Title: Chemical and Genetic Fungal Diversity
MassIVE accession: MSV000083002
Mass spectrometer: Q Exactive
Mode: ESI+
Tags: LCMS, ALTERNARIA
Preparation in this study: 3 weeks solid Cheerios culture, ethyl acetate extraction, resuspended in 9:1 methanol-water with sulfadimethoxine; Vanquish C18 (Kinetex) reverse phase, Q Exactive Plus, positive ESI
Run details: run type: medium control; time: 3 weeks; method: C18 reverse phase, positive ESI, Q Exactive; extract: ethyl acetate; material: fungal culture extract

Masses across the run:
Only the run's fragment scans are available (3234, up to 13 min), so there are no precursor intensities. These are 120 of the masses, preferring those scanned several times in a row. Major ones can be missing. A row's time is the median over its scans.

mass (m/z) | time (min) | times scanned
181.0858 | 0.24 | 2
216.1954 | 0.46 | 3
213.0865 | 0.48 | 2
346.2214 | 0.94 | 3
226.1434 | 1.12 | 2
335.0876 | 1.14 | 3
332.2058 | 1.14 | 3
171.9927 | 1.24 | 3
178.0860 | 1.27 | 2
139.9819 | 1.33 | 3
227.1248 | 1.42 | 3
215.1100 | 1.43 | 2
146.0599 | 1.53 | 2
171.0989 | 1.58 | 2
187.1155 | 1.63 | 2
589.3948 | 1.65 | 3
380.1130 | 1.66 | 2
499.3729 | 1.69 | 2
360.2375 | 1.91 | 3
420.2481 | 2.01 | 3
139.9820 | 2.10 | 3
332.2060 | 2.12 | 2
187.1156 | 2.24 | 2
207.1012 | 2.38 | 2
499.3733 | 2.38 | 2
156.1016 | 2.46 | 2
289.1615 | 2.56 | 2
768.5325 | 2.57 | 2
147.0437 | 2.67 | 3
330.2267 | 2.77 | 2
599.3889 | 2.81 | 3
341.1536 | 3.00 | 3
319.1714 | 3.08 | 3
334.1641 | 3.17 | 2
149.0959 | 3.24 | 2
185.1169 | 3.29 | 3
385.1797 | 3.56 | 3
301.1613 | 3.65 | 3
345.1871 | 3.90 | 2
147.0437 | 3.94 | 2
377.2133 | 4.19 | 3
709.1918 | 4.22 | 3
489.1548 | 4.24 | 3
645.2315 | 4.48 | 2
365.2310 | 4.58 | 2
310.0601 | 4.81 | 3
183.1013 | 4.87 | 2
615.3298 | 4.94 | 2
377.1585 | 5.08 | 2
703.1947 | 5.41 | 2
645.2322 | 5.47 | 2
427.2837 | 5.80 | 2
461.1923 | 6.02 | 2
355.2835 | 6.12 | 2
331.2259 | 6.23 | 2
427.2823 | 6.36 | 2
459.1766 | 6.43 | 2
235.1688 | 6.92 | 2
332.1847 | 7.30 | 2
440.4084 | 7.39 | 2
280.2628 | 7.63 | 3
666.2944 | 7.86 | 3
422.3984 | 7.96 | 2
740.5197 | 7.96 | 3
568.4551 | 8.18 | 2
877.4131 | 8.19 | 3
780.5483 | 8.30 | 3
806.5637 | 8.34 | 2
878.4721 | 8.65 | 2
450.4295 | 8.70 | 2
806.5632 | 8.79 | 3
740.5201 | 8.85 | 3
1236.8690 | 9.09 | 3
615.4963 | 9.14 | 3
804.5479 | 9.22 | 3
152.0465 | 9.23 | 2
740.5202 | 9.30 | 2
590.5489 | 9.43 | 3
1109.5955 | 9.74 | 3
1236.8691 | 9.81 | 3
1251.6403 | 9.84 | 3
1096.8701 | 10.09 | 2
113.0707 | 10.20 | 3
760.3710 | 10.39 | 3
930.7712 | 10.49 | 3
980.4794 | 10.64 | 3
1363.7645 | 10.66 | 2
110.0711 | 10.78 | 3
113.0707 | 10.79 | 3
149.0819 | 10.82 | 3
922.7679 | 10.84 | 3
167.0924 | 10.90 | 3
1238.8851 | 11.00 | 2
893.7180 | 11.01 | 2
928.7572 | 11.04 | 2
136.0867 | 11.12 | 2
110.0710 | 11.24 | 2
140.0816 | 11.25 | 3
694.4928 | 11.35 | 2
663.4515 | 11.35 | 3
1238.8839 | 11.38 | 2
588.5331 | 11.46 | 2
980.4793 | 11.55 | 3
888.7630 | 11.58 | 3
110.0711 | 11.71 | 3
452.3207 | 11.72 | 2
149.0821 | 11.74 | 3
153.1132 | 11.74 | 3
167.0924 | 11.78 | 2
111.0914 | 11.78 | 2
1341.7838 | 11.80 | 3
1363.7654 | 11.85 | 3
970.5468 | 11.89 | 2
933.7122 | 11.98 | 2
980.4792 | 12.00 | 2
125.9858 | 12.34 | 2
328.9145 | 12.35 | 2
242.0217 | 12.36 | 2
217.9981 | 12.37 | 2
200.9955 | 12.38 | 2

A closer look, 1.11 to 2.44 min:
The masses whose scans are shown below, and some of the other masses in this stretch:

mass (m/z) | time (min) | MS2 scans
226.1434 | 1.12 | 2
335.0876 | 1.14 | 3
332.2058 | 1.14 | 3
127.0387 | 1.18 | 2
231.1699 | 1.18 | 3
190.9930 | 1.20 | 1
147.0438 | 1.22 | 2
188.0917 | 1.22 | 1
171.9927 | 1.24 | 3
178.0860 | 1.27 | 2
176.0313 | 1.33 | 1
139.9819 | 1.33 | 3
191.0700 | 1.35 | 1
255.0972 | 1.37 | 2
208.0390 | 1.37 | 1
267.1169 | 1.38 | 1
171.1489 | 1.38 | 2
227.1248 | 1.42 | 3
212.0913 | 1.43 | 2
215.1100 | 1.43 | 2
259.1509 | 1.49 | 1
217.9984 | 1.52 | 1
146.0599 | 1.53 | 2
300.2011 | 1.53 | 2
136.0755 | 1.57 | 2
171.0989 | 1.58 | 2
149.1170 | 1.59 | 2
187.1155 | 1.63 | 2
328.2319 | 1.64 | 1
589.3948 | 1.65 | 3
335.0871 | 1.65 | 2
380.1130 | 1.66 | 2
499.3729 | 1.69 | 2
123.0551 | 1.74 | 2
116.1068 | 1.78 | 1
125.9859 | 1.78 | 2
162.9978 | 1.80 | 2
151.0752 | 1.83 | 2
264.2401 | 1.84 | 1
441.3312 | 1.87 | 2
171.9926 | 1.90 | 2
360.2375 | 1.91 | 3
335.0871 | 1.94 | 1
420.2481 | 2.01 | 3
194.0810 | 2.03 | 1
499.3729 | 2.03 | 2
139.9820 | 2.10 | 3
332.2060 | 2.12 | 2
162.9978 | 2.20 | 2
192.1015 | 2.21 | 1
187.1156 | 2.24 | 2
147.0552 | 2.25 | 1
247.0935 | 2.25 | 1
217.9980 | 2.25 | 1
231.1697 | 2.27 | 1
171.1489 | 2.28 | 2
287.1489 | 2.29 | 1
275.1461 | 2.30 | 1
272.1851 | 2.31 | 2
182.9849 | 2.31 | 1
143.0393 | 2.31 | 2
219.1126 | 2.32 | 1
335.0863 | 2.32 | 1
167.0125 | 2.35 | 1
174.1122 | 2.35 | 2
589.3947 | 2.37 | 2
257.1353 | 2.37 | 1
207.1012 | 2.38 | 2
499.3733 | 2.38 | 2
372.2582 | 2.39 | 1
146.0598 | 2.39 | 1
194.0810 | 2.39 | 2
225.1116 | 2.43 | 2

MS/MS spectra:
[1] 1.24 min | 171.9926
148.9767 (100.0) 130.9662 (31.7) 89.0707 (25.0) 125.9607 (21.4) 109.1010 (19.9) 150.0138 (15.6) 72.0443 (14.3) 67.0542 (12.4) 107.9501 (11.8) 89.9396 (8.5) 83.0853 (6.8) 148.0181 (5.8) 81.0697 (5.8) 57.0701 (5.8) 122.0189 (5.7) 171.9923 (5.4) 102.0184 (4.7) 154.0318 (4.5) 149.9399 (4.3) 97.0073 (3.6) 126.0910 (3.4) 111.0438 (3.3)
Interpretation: Reads as inorganic or metal-containing ion. Estimated probability 0.80.

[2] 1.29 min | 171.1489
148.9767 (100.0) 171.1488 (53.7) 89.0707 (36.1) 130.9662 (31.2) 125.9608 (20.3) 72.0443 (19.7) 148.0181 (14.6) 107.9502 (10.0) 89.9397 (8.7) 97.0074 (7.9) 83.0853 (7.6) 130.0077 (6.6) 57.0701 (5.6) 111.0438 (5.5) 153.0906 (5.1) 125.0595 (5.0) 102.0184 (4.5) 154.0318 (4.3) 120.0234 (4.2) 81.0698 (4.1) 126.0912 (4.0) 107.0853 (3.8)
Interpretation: Best ion formula, uncertain: C9H19N2O+. Some main peaks are unassigned, so the spectrum may be mixed.

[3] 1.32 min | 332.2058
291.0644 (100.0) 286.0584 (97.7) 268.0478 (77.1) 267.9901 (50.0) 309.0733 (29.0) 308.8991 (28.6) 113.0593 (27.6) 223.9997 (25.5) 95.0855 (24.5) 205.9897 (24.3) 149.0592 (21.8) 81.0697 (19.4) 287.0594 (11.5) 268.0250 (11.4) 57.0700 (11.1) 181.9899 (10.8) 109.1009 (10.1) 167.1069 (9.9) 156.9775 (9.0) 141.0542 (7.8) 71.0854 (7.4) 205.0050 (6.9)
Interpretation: Best ion formula, uncertain: C16H30NO6+. This scan alone may not settle the call. Some main peaks are unassigned, so the spectrum may be mixed.

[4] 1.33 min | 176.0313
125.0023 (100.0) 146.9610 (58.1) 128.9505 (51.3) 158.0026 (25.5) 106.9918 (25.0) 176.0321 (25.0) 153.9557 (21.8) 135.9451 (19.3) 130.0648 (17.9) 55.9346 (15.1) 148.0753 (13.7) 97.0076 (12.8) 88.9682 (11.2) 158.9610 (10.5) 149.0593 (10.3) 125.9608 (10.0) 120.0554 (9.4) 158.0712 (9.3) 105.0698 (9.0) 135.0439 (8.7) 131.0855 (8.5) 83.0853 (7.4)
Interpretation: Composition C7H7NNaO3+; not identified further. Another ion of the same compound would help confirm this.

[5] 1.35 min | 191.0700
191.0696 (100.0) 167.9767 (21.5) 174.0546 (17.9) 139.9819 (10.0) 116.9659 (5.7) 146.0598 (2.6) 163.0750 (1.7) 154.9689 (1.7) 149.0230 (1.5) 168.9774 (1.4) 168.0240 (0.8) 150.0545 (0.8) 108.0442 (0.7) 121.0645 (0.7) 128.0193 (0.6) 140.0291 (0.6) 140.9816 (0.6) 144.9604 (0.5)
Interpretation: Best ion formula, uncertain: C11H11O3+. This scan alone may not settle the call.

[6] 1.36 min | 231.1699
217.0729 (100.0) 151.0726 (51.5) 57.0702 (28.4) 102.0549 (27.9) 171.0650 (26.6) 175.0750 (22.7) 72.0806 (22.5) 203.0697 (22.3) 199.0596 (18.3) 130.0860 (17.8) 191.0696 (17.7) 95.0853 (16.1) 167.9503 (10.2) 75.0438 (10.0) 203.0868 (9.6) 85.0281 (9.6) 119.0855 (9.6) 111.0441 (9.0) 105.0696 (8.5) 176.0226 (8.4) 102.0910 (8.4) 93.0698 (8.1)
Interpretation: Composition C11H23N2O3+; not identified further. This scan alone may not settle the call.

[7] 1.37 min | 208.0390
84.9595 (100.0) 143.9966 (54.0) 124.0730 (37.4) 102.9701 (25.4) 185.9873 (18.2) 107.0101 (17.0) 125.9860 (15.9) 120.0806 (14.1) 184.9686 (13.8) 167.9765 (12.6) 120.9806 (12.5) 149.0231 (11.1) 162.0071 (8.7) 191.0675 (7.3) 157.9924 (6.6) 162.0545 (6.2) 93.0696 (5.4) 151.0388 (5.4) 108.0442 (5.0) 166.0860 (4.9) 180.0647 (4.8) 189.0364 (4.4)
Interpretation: Reads as inorganic or metal-containing ion. This scan alone may not settle the call. Estimated probability 0.78.

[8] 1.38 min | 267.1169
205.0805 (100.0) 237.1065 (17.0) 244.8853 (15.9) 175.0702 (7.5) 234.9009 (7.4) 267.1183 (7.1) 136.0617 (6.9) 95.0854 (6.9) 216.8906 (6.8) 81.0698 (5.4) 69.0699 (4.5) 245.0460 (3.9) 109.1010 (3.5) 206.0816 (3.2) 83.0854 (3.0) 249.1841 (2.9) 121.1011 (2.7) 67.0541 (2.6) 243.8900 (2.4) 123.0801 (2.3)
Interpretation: Ion C8H16N6NaO3+, likely [M+Na]+ of C8H16N6O3; structure open. This scan alone may not settle the call. Estimated probability 0.73.
Assigned peaks:
- 267.1183 precursor
- 237.1065 C7H14N6NaO2+ loss of CH2O
- 205.0805 C6H10N6NaO+ loss of C2H6O2
- 136.0617 C5H6N5+
Ranked candidates for C8H16N6O3 [M+Na]+:
- COCN(COC)c1nc(N)nc(NCO)n1, p=34%
- COCNc1nc(NCO)nc(NCOC)n1, p=7%
- COCNc1nc(N)nc(N(CO)COC)n1, p=4%
- something else, p=55%

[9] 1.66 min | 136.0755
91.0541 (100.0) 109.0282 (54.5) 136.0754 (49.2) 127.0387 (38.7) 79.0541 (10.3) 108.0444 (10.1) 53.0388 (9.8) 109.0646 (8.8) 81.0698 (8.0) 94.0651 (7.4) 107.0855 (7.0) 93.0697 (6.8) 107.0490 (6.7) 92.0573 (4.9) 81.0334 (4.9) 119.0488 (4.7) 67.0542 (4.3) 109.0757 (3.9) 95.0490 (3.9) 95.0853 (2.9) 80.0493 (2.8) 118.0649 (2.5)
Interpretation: Composition C8H10NO+; not identified further. This scan alone may not settle the call. Estimated probability 0.97.
Assigned peaks:
- 136.0754 precursor
- 119.0488 C8H7O+ loss of NH3
- 109.0646 C7H9O+ loss of HCN
- 108.0444 C6H6NO+ loss of C2H4
- 107.0490 C7H7O+ loss of CH3N
- 94.0651 C6H8N+ loss of C2H2O
- 93.0697 C7H9+ loss of HNCO
- 91.0541 C7H7+ loss of CH3NO
- 81.0698 C6H9+ loss of C2HNO
- 81.0334 C5H5O+ loss of C3H5N
- 79.0541 C6H7+ loss of C2H3NO
- 67.0542 C5H7+ loss of C3H3NO
- 53.0388 C4H5+ loss of C4H5NO

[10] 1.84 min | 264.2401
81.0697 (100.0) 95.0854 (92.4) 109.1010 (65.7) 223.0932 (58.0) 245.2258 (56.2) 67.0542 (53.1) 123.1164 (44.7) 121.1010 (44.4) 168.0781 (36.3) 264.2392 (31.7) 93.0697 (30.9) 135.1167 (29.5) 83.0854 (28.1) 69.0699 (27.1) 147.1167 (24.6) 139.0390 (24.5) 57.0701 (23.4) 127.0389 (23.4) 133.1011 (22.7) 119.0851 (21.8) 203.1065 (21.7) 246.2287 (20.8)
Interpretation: Best ion formula, uncertain: C18H31O+. The selected precursor is its M+1 isotope peak. Estimated probability 0.65.

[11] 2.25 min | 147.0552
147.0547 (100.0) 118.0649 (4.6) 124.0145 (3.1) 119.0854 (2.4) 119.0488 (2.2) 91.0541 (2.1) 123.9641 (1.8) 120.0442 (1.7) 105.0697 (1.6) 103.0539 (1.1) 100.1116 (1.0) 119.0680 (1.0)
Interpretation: Ion C8H7N2O+, likely [M+H]+ of C8H6N2O; structure open.

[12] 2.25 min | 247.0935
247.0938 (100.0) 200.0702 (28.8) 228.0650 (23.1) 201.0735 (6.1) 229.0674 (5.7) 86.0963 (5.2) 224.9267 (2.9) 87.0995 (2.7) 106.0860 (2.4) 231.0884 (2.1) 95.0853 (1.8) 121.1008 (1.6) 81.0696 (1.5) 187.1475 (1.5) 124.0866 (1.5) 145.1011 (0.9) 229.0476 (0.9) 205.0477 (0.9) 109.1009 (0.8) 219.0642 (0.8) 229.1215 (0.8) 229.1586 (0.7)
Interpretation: By mass alone: 124.0866 C6H10N3+, 121.1008 C9H13+, 106.0860 C4H12NO2+, 95.0853 C7H11+, 86.0963 C5H12N+, 81.0696 C6H9+.

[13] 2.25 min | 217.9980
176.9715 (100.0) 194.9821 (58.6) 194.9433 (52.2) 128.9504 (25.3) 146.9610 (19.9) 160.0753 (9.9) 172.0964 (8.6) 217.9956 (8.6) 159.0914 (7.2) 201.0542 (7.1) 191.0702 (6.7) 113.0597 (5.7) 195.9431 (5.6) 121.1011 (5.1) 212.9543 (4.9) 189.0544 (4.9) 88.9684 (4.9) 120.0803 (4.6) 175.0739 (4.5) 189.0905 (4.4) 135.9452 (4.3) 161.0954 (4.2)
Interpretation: Probably not a sample metabolite as such: iron adduct ion, FeC5H10N2O4+. Estimated probability 0.85.

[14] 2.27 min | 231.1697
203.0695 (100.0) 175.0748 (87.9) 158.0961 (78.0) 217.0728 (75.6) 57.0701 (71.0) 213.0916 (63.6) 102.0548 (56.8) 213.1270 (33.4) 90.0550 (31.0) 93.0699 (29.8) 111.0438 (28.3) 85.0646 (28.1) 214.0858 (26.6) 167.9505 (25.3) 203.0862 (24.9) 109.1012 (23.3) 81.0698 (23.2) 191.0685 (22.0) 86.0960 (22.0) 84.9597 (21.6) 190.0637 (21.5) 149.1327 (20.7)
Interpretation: Best ion formula, uncertain: C11H23N2O3+. This scan alone may not settle the call.

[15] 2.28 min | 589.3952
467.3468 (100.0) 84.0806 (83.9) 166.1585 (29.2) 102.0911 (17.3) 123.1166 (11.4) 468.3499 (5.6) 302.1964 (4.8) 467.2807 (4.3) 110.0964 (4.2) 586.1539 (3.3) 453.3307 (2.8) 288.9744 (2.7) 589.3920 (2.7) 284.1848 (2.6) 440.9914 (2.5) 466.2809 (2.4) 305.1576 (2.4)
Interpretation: By mass alone: 166.1585 C11H20N+, 123.1166 C9H15+, 102.0911 C5H12NO+, 84.0806 C5H10N+. Formula candidates: C32H53N4O6+ 0.08.

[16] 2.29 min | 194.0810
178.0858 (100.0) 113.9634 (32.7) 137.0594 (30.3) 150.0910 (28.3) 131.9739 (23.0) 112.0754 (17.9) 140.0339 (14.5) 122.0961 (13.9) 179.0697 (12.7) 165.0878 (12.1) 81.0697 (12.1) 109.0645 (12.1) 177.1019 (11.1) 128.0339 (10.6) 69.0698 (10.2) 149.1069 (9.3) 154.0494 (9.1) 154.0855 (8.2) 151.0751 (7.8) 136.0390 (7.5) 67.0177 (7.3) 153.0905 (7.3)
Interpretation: Composition C10H12NO3+; not identified further. This scan alone may not settle the call.

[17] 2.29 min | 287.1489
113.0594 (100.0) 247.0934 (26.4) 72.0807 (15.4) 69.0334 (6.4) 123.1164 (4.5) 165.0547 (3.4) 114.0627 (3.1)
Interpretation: Tentatively C=C(C)C(=O)OCCOCCOCCOC(=O)C(=C)C (C14H22O6, [M+H]+). Estimated probability 0.64.
Assigned peaks:
- 123.1164 C9H15+
- 113.0594 C6H9O2+
- 69.0334 C4H5O+
Ranked candidates for C14H22O6 [M+H]+:
- C=C(C)C(=O)OCCOCCOCCOC(=O)C(=C)C, p=64%
- something else, p=36%

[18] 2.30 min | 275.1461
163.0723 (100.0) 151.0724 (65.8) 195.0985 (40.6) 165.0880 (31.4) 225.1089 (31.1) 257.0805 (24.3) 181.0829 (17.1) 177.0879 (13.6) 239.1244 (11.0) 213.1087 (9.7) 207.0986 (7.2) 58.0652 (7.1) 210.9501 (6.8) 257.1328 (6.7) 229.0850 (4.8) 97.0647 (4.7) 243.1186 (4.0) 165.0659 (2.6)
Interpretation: Best ion formula, uncertain: C9H19N6O4+. Estimated probability 0.61.
Assigned peaks:
- 243.1186 C8H15N6O3+ loss of CH4O
- 239.1244 C9H15N6O2+ loss of 2 H2O
- 225.1089 C8H13N6O2+
- 213.1087 C7H13N6O2+ loss of C2H6O2
- 207.0986 C8H11N6O+
- 195.0985 C7H11N6O+
- 181.0829 C6H9N6O+
- 177.0879 C7H9N6+
- 165.0880 C6H9N6+
- 163.0723 C6H7N6+
- 58.0652 C3H8N+
Ranked candidates for C9H18N6O4 [M+H]+:
- COCN(CO)c1nc(N)nc(N(CO)COC)n1 (in silico), p=9%
- COCN(COC)c1nc(N)nc(N(CO)CO)n1, p=7%
- COCNc1nc(NCOC)nc(N(CO)CO)n1, p=4%
- something else, p=80%

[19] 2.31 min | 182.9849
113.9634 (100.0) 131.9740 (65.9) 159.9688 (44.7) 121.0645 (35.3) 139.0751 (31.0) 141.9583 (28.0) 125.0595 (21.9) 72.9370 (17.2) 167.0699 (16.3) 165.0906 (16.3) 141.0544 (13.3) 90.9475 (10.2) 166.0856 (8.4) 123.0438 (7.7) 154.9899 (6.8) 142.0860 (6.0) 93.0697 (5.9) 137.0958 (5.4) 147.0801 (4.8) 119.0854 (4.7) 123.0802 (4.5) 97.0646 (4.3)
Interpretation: Probably not a sample metabolite as such: iron adduct ion, FeC5H7N2O2+. This scan alone may not settle the call. Estimated probability 0.92.

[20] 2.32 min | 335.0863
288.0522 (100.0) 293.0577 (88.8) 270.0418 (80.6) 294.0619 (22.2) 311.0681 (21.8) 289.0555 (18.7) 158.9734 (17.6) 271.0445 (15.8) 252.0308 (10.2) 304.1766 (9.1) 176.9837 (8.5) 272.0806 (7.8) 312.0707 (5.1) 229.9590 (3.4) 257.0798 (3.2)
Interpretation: Probably not a sample metabolite as such: calcium adduct ion, CaC11H21NO8+. Estimated probability 0.54.

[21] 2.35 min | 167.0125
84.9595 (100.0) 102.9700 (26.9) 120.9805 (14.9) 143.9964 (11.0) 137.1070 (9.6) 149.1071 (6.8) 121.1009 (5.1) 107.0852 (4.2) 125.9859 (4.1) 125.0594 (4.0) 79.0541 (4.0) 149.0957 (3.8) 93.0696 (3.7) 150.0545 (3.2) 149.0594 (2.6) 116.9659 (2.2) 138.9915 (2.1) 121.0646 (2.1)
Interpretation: Reads as inorganic or metal-containing ion. Estimated probability 0.80.

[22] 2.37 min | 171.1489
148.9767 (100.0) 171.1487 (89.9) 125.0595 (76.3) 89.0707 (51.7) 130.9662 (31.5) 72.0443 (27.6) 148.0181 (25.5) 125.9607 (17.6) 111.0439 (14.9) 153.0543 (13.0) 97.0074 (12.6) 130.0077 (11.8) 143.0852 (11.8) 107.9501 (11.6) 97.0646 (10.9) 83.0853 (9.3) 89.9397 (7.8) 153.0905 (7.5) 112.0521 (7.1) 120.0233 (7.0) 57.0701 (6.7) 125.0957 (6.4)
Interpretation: Best ion formula, uncertain: C9H19N2O+. Some main peaks are unassigned, so the spectrum may be mixed.

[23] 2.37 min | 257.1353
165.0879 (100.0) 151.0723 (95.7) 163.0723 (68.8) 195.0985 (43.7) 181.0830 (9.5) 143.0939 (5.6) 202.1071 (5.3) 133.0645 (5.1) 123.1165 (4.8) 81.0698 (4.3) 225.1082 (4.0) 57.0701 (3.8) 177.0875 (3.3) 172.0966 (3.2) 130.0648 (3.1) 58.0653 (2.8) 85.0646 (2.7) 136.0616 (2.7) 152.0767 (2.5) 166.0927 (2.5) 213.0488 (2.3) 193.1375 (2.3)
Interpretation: Formula candidates: C11H22NaO5+ 0.11.

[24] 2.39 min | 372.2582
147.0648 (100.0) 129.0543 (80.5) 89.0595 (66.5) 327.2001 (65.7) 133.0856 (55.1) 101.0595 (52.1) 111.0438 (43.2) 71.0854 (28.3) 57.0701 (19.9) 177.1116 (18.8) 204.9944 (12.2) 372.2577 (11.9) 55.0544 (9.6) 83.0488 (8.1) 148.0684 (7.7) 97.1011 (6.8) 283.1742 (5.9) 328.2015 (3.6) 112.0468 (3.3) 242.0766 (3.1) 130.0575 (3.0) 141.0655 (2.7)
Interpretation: Best ion formula, uncertain: C16H38NO8+. Estimated probability 0.70. Class: Organooxygen compounds. This scan alone may not settle the call.
Assigned peaks:
- 372.2577 precursor
- 327.2001 C14H31O8+ loss of C2H7N
- 283.1742 C12H27O7+ loss of C4H11NO
- 177.1116 C8H17O4+
- 147.0648 C6H11O4+
- 133.0856 C6H13O3+
- 129.0543 C6H9O3+
- 111.0438 C6H7O2+
- 101.0595 C5H9O2+
- 97.1011 C7H13+
- 89.0595 C4H9O2+
- 83.0488 C5H7O+
- 71.0854 C5H11+
- 57.0701 C4H9+
- 55.0544 C4H7+
Ranked candidates for C16H34O8 [M+NH4]+:
- CCOCCOCCOCCOCCOCCOCCOCCO, p=30%
- something else, p=70%

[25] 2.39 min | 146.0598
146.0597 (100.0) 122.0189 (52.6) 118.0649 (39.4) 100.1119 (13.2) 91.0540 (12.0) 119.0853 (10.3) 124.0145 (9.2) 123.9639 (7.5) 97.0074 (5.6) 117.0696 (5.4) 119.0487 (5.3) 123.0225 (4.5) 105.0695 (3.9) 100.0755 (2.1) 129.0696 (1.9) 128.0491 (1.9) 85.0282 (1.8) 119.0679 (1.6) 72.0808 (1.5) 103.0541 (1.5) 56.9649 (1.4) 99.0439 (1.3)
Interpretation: Best ion formula, uncertain: C9H8NO+.

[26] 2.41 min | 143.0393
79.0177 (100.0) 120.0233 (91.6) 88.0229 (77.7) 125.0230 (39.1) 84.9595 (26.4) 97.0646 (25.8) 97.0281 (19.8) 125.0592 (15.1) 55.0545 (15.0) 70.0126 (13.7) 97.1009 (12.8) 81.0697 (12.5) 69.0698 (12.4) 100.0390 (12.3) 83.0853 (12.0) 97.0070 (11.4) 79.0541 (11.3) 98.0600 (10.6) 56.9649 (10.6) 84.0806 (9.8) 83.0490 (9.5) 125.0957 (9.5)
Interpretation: By mass alone: 98.0600 C5H8NO+, 97.0646 C6H9O+, 83.0490 C5H7O+, 81.0697 C6H9+, 79.0541 C6H7+, 69.0698 C5H9+.

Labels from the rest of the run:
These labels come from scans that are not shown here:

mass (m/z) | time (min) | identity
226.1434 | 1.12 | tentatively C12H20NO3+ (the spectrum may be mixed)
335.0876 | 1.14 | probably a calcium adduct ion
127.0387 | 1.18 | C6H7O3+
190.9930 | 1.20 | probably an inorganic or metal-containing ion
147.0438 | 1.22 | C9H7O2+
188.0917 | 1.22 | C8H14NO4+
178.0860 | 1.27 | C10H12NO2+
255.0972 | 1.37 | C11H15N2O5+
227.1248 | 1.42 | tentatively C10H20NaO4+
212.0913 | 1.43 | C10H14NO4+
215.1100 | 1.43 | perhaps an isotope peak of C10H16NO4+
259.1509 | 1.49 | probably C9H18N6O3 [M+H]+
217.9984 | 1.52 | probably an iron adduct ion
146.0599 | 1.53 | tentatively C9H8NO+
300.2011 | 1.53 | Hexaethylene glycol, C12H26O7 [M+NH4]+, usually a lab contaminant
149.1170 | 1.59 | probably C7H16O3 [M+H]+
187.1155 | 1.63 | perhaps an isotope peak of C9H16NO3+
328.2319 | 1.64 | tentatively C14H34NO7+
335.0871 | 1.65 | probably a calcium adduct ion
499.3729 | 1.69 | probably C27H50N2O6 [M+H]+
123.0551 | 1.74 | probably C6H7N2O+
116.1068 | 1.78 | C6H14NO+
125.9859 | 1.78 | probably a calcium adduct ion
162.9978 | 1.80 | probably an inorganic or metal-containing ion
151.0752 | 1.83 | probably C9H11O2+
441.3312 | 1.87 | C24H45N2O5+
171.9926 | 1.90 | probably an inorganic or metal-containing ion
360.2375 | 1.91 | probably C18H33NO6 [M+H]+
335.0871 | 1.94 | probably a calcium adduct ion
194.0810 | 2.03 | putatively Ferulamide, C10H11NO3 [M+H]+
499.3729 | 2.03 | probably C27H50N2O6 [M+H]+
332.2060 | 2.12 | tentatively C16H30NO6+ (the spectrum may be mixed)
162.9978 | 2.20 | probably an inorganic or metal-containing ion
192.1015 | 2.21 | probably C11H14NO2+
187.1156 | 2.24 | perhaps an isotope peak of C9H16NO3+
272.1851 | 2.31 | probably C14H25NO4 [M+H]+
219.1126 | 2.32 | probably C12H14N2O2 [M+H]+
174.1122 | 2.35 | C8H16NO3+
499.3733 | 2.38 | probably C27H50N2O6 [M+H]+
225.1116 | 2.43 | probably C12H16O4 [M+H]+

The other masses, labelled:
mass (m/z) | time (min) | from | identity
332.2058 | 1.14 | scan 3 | tentatively C16H30NO6+ (the spectrum may be mixed)
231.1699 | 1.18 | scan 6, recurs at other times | probably C11H23N2O3+ (perhaps background, or a peak's tail)
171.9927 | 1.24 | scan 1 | probably an inorganic or metal-containing ion
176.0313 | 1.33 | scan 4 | probably C7H7NNaO3+
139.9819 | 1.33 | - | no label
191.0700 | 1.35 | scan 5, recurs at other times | tentatively C11H11O3+ (perhaps background, or a peak's tail)
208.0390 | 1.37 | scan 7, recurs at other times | probably an inorganic or metal-containing ion (perhaps background, or a peak's tail)
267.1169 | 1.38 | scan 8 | probably C8H16N6O3 [M+Na]+
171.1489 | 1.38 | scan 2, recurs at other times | tentatively C9H19N2O+ (the spectrum may be mixed) (perhaps background, or a peak's tail)
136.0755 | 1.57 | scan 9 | probably C8H10NO+
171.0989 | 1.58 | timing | probably [M+Na]+ of the molecule that gives 149.1170 (C7H16O3)
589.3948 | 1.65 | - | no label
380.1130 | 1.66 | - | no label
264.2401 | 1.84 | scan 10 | perhaps an isotope peak of C18H31O+
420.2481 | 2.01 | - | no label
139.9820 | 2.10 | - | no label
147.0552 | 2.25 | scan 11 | probably C8H6N2O [M+H]+
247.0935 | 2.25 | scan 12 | no label
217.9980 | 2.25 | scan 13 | probably an iron adduct ion
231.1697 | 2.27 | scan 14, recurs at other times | tentatively C11H23N2O3+ (perhaps background, or a peak's tail)
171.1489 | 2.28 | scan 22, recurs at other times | tentatively C9H19N2O+ (the spectrum may be mixed) (perhaps background, or a peak's tail)
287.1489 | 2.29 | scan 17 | tentatively C=C(C)C(=O)OCCOCCOCCOC(=O)C(=C)C, C14H22O6 [M+H]+, usually a lab contaminant
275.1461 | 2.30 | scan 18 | tentatively C9H19N6O4+
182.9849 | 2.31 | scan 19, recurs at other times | probably an iron adduct ion (perhaps background, or a peak's tail)
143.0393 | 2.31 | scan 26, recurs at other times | no label (perhaps background, or a peak's tail)
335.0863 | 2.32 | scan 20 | probably a calcium adduct ion
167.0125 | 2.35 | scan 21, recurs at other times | probably an inorganic or metal-containing ion (perhaps background, or a peak's tail)
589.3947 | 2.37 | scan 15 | no label
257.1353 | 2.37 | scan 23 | no label
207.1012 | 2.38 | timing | probably [M+H-H2O]+ of the molecule that gives 225.1116 (C12H16O4)
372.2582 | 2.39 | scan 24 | tentatively C16H38NO8+
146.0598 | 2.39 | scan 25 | tentatively C9H8NO+
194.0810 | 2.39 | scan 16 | probably C10H12NO3+

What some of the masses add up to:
- At 1.59 min, 2 masses probably come from one molecule, C7H16O3: 149.1170 [M+H]+ and 171.0989 [M+Na]+.
- At 2.43 min, 2 masses probably come from one molecule, C12H16O4: 225.1116 [M+H]+ and 207.1012 [M+H-H2O]+.